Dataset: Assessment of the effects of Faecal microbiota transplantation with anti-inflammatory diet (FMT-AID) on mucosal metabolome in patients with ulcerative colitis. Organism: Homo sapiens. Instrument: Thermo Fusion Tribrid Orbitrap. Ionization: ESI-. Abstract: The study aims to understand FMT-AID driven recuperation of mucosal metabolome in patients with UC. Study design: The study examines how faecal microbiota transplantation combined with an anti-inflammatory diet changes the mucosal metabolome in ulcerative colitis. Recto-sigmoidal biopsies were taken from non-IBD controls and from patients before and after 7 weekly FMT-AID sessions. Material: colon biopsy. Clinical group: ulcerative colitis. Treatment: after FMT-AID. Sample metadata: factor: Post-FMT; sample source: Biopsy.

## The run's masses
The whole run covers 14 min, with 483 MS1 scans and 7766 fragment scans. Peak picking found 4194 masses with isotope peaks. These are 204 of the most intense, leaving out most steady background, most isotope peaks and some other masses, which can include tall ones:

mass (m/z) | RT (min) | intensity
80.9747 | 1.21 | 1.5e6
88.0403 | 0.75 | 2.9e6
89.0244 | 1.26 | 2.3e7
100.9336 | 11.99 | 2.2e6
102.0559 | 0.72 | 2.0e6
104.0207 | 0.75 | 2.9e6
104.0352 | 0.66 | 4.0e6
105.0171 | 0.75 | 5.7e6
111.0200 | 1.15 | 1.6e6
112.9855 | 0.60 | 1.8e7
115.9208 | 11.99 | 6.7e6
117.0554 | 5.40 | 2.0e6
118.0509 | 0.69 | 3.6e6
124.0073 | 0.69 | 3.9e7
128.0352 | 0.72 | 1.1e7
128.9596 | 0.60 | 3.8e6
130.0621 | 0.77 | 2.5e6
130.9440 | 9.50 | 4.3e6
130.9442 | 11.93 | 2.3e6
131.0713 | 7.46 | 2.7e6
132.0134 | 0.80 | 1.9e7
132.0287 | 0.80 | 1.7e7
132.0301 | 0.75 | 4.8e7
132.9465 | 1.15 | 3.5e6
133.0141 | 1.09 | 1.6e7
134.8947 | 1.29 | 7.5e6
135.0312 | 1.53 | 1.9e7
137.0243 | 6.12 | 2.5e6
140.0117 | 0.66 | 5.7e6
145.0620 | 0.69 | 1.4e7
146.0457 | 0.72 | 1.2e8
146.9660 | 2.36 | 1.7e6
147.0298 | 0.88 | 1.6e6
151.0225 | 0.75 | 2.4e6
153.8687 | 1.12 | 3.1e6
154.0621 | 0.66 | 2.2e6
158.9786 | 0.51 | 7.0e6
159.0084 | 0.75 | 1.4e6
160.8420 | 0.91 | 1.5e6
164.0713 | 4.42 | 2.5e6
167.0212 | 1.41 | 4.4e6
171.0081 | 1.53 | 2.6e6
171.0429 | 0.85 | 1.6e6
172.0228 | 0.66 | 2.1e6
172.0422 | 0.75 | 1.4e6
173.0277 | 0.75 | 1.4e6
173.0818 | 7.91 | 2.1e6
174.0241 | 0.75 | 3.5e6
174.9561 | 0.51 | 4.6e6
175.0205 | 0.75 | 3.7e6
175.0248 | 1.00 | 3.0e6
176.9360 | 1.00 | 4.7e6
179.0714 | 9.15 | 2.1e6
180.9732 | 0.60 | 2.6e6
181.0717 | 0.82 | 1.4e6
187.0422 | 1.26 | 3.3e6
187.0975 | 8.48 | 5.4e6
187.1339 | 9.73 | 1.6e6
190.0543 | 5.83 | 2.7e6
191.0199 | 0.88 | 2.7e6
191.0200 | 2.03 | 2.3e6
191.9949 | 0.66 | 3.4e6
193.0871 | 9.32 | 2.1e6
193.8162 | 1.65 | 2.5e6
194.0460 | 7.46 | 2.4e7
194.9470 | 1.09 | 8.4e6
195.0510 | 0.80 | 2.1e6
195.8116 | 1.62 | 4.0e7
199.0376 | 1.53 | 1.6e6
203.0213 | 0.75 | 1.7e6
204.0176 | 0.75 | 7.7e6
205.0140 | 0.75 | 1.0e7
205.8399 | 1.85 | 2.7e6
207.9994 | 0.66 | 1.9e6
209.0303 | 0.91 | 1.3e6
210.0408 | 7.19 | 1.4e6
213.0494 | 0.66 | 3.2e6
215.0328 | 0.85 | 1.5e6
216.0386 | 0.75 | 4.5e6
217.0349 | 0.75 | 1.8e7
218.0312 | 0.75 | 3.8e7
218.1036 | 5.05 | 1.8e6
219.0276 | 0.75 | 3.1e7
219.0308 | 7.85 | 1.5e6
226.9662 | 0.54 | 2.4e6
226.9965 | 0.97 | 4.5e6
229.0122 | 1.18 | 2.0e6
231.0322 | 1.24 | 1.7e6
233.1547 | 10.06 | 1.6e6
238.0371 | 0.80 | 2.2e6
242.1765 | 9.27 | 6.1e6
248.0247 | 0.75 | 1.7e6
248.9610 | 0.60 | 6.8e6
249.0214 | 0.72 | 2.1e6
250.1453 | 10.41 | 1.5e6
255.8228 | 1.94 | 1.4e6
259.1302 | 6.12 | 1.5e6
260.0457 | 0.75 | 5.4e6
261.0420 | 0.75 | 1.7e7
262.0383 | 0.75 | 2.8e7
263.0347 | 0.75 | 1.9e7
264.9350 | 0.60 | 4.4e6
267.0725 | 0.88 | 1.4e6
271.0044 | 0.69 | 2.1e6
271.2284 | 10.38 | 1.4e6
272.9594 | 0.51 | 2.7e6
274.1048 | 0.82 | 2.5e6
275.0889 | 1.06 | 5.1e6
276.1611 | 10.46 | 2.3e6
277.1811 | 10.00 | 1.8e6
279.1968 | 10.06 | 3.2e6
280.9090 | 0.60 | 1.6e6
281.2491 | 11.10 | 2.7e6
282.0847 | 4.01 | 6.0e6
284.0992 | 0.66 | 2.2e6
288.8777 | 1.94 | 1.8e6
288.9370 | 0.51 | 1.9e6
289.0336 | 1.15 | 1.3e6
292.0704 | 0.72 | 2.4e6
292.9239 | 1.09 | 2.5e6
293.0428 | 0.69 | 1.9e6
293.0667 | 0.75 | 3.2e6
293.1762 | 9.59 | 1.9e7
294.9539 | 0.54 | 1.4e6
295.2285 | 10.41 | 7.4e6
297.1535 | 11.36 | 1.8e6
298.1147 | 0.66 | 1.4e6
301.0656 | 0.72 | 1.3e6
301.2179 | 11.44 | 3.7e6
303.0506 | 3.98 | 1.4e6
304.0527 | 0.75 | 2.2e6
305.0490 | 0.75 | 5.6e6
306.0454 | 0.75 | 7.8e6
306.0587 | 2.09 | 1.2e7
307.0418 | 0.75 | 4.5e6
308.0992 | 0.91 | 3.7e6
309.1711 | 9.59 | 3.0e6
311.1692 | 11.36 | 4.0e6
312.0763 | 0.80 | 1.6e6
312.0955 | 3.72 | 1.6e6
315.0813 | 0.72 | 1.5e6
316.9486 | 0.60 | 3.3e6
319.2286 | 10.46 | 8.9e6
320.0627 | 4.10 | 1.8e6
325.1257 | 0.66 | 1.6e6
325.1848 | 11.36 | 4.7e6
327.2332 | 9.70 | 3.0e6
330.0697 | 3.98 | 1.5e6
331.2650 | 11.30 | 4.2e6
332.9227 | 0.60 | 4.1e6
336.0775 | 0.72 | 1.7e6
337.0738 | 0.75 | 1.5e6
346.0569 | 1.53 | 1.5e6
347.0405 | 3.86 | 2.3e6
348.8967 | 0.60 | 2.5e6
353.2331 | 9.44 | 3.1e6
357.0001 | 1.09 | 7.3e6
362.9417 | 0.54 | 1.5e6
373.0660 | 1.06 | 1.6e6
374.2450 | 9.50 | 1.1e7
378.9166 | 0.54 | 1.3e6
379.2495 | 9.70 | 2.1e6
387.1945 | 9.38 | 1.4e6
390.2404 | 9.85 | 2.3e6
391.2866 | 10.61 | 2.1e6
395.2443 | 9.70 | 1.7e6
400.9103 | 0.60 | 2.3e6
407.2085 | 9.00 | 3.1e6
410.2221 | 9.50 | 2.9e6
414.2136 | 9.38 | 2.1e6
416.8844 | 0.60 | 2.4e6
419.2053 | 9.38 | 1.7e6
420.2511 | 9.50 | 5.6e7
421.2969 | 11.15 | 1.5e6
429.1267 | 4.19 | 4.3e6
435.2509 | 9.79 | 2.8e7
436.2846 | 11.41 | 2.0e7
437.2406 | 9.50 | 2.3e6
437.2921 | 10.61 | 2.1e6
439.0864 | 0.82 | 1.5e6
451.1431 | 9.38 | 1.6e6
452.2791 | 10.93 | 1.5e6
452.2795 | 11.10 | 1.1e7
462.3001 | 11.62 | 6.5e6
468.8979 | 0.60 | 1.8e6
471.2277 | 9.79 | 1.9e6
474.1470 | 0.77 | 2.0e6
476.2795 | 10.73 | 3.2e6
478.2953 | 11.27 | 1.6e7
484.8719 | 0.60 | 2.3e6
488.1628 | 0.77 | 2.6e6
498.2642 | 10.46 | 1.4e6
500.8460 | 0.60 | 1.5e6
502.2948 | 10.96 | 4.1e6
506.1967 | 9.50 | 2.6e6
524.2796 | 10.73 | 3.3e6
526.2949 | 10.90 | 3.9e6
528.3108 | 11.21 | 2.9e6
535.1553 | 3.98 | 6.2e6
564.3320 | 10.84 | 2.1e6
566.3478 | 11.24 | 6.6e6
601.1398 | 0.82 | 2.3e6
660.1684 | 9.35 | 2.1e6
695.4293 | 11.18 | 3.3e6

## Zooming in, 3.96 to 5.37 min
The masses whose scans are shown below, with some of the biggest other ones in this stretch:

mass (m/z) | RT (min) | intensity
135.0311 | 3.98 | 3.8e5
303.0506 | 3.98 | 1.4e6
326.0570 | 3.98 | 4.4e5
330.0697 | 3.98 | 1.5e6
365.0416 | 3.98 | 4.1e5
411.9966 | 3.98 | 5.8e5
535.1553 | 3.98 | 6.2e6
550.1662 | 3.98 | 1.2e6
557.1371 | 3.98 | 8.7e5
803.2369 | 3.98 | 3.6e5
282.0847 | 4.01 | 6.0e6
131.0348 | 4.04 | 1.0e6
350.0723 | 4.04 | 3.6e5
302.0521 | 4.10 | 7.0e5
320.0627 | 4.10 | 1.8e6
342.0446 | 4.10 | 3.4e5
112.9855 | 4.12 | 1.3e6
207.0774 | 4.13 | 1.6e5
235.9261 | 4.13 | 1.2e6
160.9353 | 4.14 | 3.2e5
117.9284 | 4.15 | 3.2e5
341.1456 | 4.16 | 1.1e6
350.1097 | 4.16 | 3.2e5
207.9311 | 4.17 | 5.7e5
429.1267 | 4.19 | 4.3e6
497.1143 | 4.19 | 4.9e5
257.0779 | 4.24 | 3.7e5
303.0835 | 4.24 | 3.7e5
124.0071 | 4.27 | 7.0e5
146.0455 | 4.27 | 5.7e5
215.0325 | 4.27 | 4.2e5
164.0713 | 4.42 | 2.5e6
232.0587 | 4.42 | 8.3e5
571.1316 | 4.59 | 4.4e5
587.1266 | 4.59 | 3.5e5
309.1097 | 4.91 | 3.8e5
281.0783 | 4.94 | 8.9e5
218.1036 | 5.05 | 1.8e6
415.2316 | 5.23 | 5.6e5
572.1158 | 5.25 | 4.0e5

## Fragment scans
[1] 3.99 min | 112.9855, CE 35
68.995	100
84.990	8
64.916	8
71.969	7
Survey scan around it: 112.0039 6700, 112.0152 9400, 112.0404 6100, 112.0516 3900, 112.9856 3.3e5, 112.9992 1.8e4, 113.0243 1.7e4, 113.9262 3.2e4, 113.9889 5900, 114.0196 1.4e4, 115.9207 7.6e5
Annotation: Fragments: 84.990 CF3O-, 68.995 CF3-. Tentatively Trifluoroacetic acid, O=C(O)C(F)(F)F (C2HF3O2, [M-H]-). Confidence 0.51.
Possible structures for C2HF3O2 [M-H]- (probability):
  51% Trifluoroacetic acid, O=C(O)C(F)(F)F
  17% 2,2-difluoro-2-hydroxyacetyl fluoride, O=C(F)C(O)(F)F
  4% fluoro 2,2-difluoroacetate, O=C(OF)C(F)F
  28% not listed

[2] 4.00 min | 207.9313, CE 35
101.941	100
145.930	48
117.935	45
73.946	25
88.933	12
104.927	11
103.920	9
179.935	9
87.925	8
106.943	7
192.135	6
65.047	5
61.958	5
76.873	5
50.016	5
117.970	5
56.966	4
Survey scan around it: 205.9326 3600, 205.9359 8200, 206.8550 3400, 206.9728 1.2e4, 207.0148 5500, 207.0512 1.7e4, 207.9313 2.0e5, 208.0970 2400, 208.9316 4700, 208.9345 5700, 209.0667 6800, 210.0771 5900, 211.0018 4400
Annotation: Likely inorganic or metal-containing ion. Confidence 0.80.

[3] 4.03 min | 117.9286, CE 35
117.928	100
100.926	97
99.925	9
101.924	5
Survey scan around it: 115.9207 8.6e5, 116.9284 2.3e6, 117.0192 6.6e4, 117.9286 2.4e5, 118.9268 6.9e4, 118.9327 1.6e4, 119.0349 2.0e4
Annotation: Likely inorganic or metal-containing ion. A better scan would help confirm this. Confidence 0.78.

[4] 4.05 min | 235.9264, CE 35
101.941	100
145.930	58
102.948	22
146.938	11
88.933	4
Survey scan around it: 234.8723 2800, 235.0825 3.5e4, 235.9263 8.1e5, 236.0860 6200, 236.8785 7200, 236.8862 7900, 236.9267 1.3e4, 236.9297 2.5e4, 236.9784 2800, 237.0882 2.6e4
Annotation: Likely inorganic or metal-containing ion. Confidence 0.80.

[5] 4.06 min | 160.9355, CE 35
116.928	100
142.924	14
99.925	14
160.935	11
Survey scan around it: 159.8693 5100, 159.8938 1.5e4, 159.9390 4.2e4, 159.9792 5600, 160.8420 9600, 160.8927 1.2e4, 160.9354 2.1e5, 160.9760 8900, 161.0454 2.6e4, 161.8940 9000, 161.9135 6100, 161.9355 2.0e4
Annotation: Likely inorganic or metal-containing ion. Confidence 0.80.

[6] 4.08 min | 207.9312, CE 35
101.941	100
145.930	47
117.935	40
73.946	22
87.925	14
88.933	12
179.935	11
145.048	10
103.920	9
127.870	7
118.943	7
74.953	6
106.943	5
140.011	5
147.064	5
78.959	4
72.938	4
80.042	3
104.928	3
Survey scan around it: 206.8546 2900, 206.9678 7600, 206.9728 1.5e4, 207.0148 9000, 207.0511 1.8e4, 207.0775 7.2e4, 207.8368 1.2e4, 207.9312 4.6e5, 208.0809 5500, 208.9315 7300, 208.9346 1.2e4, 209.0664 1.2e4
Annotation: Likely inorganic or metal-containing ion. Confidence 0.80.

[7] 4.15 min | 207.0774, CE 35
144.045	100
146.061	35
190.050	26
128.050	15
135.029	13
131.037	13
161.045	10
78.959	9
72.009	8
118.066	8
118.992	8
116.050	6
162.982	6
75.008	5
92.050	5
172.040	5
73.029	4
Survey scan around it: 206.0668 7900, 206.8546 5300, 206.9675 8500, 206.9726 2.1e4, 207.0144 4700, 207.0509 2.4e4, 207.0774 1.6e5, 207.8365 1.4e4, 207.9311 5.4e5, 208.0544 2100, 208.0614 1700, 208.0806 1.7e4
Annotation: Peaks explained: 146.061 C9H8NO-, 144.045 C9H6NO-. Level 2: Kynurenine | C10H12N2O3 | [M-H]- | Nc1ccccc1C(=O)CC(N)C(=O)O. Class: Organic oxygen compounds > Organooxygen compounds.

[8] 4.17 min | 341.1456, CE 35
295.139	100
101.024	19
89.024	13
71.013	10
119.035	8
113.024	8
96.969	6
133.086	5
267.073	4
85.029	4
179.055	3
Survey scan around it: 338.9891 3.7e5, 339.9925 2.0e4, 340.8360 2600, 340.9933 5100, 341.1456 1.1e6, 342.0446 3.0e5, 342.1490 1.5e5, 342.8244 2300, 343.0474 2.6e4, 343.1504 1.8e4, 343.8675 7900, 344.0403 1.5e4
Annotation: Peaks explained: 295.139 C12H23O8-, 101.024 C4H5O3-. Ion formula C13H25O10-; adduct and structure open. Confidence 0.99.

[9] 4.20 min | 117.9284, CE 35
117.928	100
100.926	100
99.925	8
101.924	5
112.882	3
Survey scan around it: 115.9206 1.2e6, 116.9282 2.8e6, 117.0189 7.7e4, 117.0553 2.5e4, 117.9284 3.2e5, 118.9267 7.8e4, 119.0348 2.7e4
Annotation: Likely inorganic or metal-containing ion. A better scan would help confirm this. Confidence 0.78.

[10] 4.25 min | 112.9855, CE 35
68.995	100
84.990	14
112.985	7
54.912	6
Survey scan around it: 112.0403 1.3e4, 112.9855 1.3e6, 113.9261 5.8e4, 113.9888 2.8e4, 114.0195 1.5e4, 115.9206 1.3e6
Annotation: Assigned product ions: 84.990 CF3O-, 68.995 CF3-. Tentatively Trifluoroacetic acid, O=C(O)C(F)(F)F (C2HF3O2, [M-H]-). Confidence 0.60. Likely class: Carboxylic acids and derivatives.
Possible structures for C2HF3O2 [M-H]- (probability):
  60% Trifluoroacetic acid, O=C(O)C(F)(F)F
  12% 2,2-difluoro-2-hydroxyacetyl fluoride, O=C(F)C(O)(F)F
  28% not listed

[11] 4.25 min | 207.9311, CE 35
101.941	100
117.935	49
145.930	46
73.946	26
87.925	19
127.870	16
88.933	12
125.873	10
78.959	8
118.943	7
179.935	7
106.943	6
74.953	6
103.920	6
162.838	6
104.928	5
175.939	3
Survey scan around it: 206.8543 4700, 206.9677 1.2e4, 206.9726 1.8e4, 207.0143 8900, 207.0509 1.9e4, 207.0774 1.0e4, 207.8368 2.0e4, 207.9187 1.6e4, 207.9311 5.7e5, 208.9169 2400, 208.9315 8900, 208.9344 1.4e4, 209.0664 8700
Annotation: Likely inorganic or metal-containing ion. Confidence 0.80.

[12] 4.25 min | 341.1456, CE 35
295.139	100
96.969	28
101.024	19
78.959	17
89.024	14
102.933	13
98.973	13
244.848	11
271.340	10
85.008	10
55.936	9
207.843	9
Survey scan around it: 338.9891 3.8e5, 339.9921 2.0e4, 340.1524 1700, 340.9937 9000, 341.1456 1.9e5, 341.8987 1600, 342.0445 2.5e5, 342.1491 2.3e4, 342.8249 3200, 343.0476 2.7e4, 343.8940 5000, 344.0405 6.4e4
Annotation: Assigned product ions: 295.139 C12H23O8-, 101.024 C4H5O3-, 89.024 C3H5O3-. Best ion formula, uncertain: C13H25O10-. Confidence 0.84.

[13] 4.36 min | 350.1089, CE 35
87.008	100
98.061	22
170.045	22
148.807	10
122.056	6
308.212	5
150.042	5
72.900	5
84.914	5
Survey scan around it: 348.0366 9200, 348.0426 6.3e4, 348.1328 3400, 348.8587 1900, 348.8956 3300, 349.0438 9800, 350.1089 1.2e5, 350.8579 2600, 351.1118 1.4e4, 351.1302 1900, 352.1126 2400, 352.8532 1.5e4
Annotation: Assigned product ions: 170.045 C7H8NO4-, 98.061 C5H8NO-, 87.008 C3H3O3-. Ion C13H20NO10-, likely [M-H]- of C13H21NO10; structure open. Confidence 0.95. Likely class: Organooxygen compounds.
Possible structures for C13H21NO10 [M-H]- (probability):
  47% N-Acetyl-9-O-acetylneuraminic acid, CC(=O)NC1C(O)CC(O)(C(=O)O)OC1C(O)C(O)COC(C)=O
  10% 7-O-Acetyl-N-acetylneuraminic acid, CC(=O)NC1C(O)CC(O)(C(=O)O)OC1C(OC(C)=O)C(O)CO
  5% CC(=O)NC(C(O)CC(=O)C(=O)O)C(O)C(O)C(O)COC(C)=O
  4% CC(=O)NC1C(O)CC(O)(C(=O)O)OC1C(O)C(CO)OC(C)=O
  3% CC(=O)NC1C(OC(C)=O)CC(O)(C(=O)O)OC1C(O)C(O)CO
  31% not listed

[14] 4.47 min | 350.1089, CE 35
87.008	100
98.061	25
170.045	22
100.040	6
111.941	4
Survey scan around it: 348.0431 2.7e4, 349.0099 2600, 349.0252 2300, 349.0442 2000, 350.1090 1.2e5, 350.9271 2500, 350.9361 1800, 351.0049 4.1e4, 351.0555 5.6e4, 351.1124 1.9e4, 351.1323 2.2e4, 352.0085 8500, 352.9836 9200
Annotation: Ion C13H20NO10-, likely [M-H]- of C13H21NO10; structure open. Confidence 0.96. Likely class: Organooxygen compounds.
Possible structures for C13H21NO10 [M-H]- (probability):
  47% N-Acetyl-9-O-acetylneuraminic acid, CC(=O)NC1C(O)CC(O)(C(=O)O)OC1C(O)C(O)COC(C)=O
  10% 7-O-Acetyl-N-acetylneuraminic acid, CC(=O)NC1C(O)CC(O)(C(=O)O)OC1C(OC(C)=O)C(O)CO
  5% CC(=O)NC(C(O)CC(=O)C(=O)O)C(O)C(O)C(O)COC(C)=O
  4% CC(=O)NC1C(O)CC(O)(C(=O)O)OC1C(O)C(CO)OC(C)=O
  3% CC(=O)NC1C(OC(C)=O)CC(O)(C(=O)O)OC1C(O)C(O)CO
  31% not listed

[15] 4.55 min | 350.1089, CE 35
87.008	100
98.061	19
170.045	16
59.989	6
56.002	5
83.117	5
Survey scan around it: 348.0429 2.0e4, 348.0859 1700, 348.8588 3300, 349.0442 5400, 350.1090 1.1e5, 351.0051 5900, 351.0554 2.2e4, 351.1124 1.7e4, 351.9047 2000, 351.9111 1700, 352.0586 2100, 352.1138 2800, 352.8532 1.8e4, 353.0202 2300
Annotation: Assigned product ions: 170.045 C7H8NO4-, 98.061 C5H8NO-, 87.008 C3H3O3-. Ion C13H20NO10-, likely [M-H]- of C13H21NO10; structure open. Confidence 0.95.
Possible structures for C13H21NO10 [M-H]- (probability):
  47% N-Acetyl-9-O-acetylneuraminic acid, CC(=O)NC1C(O)CC(O)(C(=O)O)OC1C(O)C(O)COC(C)=O
  10% 7-O-Acetyl-N-acetylneuraminic acid, CC(=O)NC1C(O)CC(O)(C(=O)O)OC1C(OC(C)=O)C(O)CO
  5% CC(=O)NC(C(O)CC(=O)C(=O)O)C(O)C(O)C(O)COC(C)=O
  4% CC(=O)NC1C(O)CC(O)(C(=O)O)OC1C(O)C(CO)OC(C)=O
  3% CC(=O)NC1C(OC(C)=O)CC(O)(C(=O)O)OC1C(O)C(O)CO
  31% not listed

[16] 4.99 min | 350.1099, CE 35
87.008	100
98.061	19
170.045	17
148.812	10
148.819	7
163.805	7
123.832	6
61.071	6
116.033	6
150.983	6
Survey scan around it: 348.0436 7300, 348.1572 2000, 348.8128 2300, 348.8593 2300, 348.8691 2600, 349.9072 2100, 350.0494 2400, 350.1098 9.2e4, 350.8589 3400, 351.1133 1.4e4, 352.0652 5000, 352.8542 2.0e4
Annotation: Ion C13H20NO10-, likely [M-H]- of C13H21NO10; structure open. Confidence 0.92. Likely class: Organooxygen compounds.
Possible structures for C13H21NO10 [M-H]- (probability):
  47% N-Acetyl-9-O-acetylneuraminic acid, CC(=O)NC1C(O)CC(O)(C(=O)O)OC1C(O)C(O)COC(C)=O
  10% 7-O-Acetyl-N-acetylneuraminic acid, CC(=O)NC1C(O)CC(O)(C(=O)O)OC1C(OC(C)=O)C(O)CO
  5% CC(=O)NC(C(O)CC(=O)C(=O)O)C(O)C(O)C(O)COC(C)=O
  4% CC(=O)NC1C(O)CC(O)(C(=O)O)OC1C(O)C(CO)OC(C)=O
  3% CC(=O)NC1C(OC(C)=O)CC(O)(C(=O)O)OC1C(O)C(O)CO
  31% not listed

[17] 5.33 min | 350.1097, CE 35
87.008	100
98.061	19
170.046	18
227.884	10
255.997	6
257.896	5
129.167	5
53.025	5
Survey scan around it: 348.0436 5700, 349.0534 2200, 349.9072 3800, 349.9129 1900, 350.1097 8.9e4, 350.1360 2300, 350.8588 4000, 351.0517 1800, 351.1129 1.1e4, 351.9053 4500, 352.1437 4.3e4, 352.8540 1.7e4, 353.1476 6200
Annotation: Fragment formulas: 170.046 C7H8NO4-, 98.061 C5H8NO-, 87.008 C3H3O3-. Ion C13H20NO10-, likely [M-H]- of C13H21NO10; structure open. Confidence 0.94. Likely class: Organooxygen compounds.
Possible structures for C13H21NO10 [M-H]- (probability):
  49% N-Acetyl-9-O-acetylneuraminic acid, CC(=O)NC1C(O)CC(O)(C(=O)O)OC1C(O)C(O)COC(C)=O
  11% 7-O-Acetyl-N-acetylneuraminic acid, CC(=O)NC1C(O)CC(O)(C(=O)O)OC1C(OC(C)=O)C(O)CO
  6% CC(=O)NC1C(OC(C)=O)CC(O)(C(=O)O)OC1C(O)C(O)CO
  4% CC(=O)NC1C(O)CC(O)(C(=O)O)OC1C(O)C(CO)OC(C)=O
  30% not listed

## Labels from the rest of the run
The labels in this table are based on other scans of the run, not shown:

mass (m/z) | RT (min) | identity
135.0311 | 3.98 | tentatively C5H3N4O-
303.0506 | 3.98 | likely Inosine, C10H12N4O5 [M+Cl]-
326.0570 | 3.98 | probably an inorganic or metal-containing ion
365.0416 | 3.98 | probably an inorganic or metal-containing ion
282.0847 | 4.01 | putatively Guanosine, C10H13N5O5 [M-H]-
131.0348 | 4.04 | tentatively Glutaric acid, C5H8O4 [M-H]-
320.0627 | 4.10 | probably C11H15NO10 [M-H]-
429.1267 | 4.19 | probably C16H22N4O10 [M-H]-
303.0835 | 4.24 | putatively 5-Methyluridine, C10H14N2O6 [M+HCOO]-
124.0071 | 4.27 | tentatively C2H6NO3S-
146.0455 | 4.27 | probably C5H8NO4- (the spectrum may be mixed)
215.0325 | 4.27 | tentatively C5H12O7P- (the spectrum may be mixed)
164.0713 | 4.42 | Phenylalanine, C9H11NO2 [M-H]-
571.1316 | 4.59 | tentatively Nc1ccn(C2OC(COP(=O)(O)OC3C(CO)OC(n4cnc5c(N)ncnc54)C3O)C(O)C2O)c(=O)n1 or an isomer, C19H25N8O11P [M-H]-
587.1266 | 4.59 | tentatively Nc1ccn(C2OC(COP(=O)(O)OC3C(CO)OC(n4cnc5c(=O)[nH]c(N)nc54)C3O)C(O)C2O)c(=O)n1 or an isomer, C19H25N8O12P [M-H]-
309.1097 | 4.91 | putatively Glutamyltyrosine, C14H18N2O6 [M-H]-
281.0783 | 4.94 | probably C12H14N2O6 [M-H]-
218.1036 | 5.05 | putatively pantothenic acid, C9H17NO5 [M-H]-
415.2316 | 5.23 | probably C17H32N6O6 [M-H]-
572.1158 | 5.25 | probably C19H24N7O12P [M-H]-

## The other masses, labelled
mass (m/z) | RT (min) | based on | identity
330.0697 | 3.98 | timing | probably [M+NO3]- of the molecule that gives 303.0506 (likely Inosine)
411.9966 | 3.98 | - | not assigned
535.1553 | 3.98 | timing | probably [2M-H]- of the molecule that gives 303.0506 (likely Inosine)
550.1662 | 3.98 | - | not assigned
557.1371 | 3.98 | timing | probably [2M+Na-2H]- of the molecule that gives 303.0506 (likely Inosine)
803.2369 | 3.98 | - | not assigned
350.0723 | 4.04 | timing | probably [M-H+HCOONa]- of the molecule that gives 282.0847 (putatively Guanosine)
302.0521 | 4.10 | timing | probably [M-H-H2O]- of the molecule that gives 320.0627 (C11H15NO10)
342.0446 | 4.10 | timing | probably [M+Na-2H]- of the molecule that gives 320.0627 (C11H15NO10)
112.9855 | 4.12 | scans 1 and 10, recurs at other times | tentatively Trifluoroacetic acid, C2HF3O2 [M-H]-, usually a lab contaminant (perhaps background, or a peak's tail)
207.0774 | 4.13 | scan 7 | putatively Kynurenine, C10H12N2O3 [M-H]-
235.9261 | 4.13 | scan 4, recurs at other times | probably an inorganic or metal-containing ion (perhaps background, or a peak's tail)
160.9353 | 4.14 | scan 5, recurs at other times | probably an inorganic or metal-containing ion (perhaps background, or a peak's tail)
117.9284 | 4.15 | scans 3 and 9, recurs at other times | probably an inorganic or metal-containing ion (perhaps background, or a peak's tail)
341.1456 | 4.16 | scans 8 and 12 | C13H25O10-
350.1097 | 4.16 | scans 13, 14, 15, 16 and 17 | probably C13H21NO10 [M-H]-
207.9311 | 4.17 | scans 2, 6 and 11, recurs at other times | probably an inorganic or metal-containing ion (perhaps background, or a peak's tail)
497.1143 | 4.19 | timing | probably [M-H+HCOONa]- of the molecule that gives 429.1267 (C16H22N4O10)
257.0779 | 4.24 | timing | probably [M-H]- of the molecule that gives 303.0835 (putatively 5-Methyluridine)
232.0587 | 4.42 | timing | probably [M-H+HCOONa]- of the molecule that gives 164.0713 (Phenylalanine)

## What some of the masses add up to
- At 3.98 min, 4 masses probably come from one molecule, likely Inosine (C10H12N4O5): 303.0506 [M+Cl]-, 330.0697 [M+NO3]-, 535.1553 [2M-H]- and 557.1371 [2M+Na-2H]-.
- At 4.01 min, 2 masses probably come from one molecule, putatively Guanosine (C10H13N5O5): 282.0847 [M-H]- and 350.0723 [M-H+HCOONa]-.
- At 4.10 min, 3 masses probably come from one molecule, C11H15NO10: 320.0627 [M-H]-, 342.0446 [M+Na-2H]- and 302.0521 [M-H-H2O]-.
- At 4.19 min, 2 masses probably come from one molecule, C16H22N4O10: 429.1267 [M-H]- and 497.1143 [M-H+HCOONa]-.
- At 4.24 min, 2 masses probably come from one molecule, putatively 5-Methyluridine (C10H14N2O6): 303.0835 [M+HCOO]- and 257.0779 [M-H]-.
- At 4.42 min, 2 masses probably come from one molecule, Phenylalanine (C9H11NO2): 164.0713 [M-H]- and 232.0587 [M-H+HCOONa]-.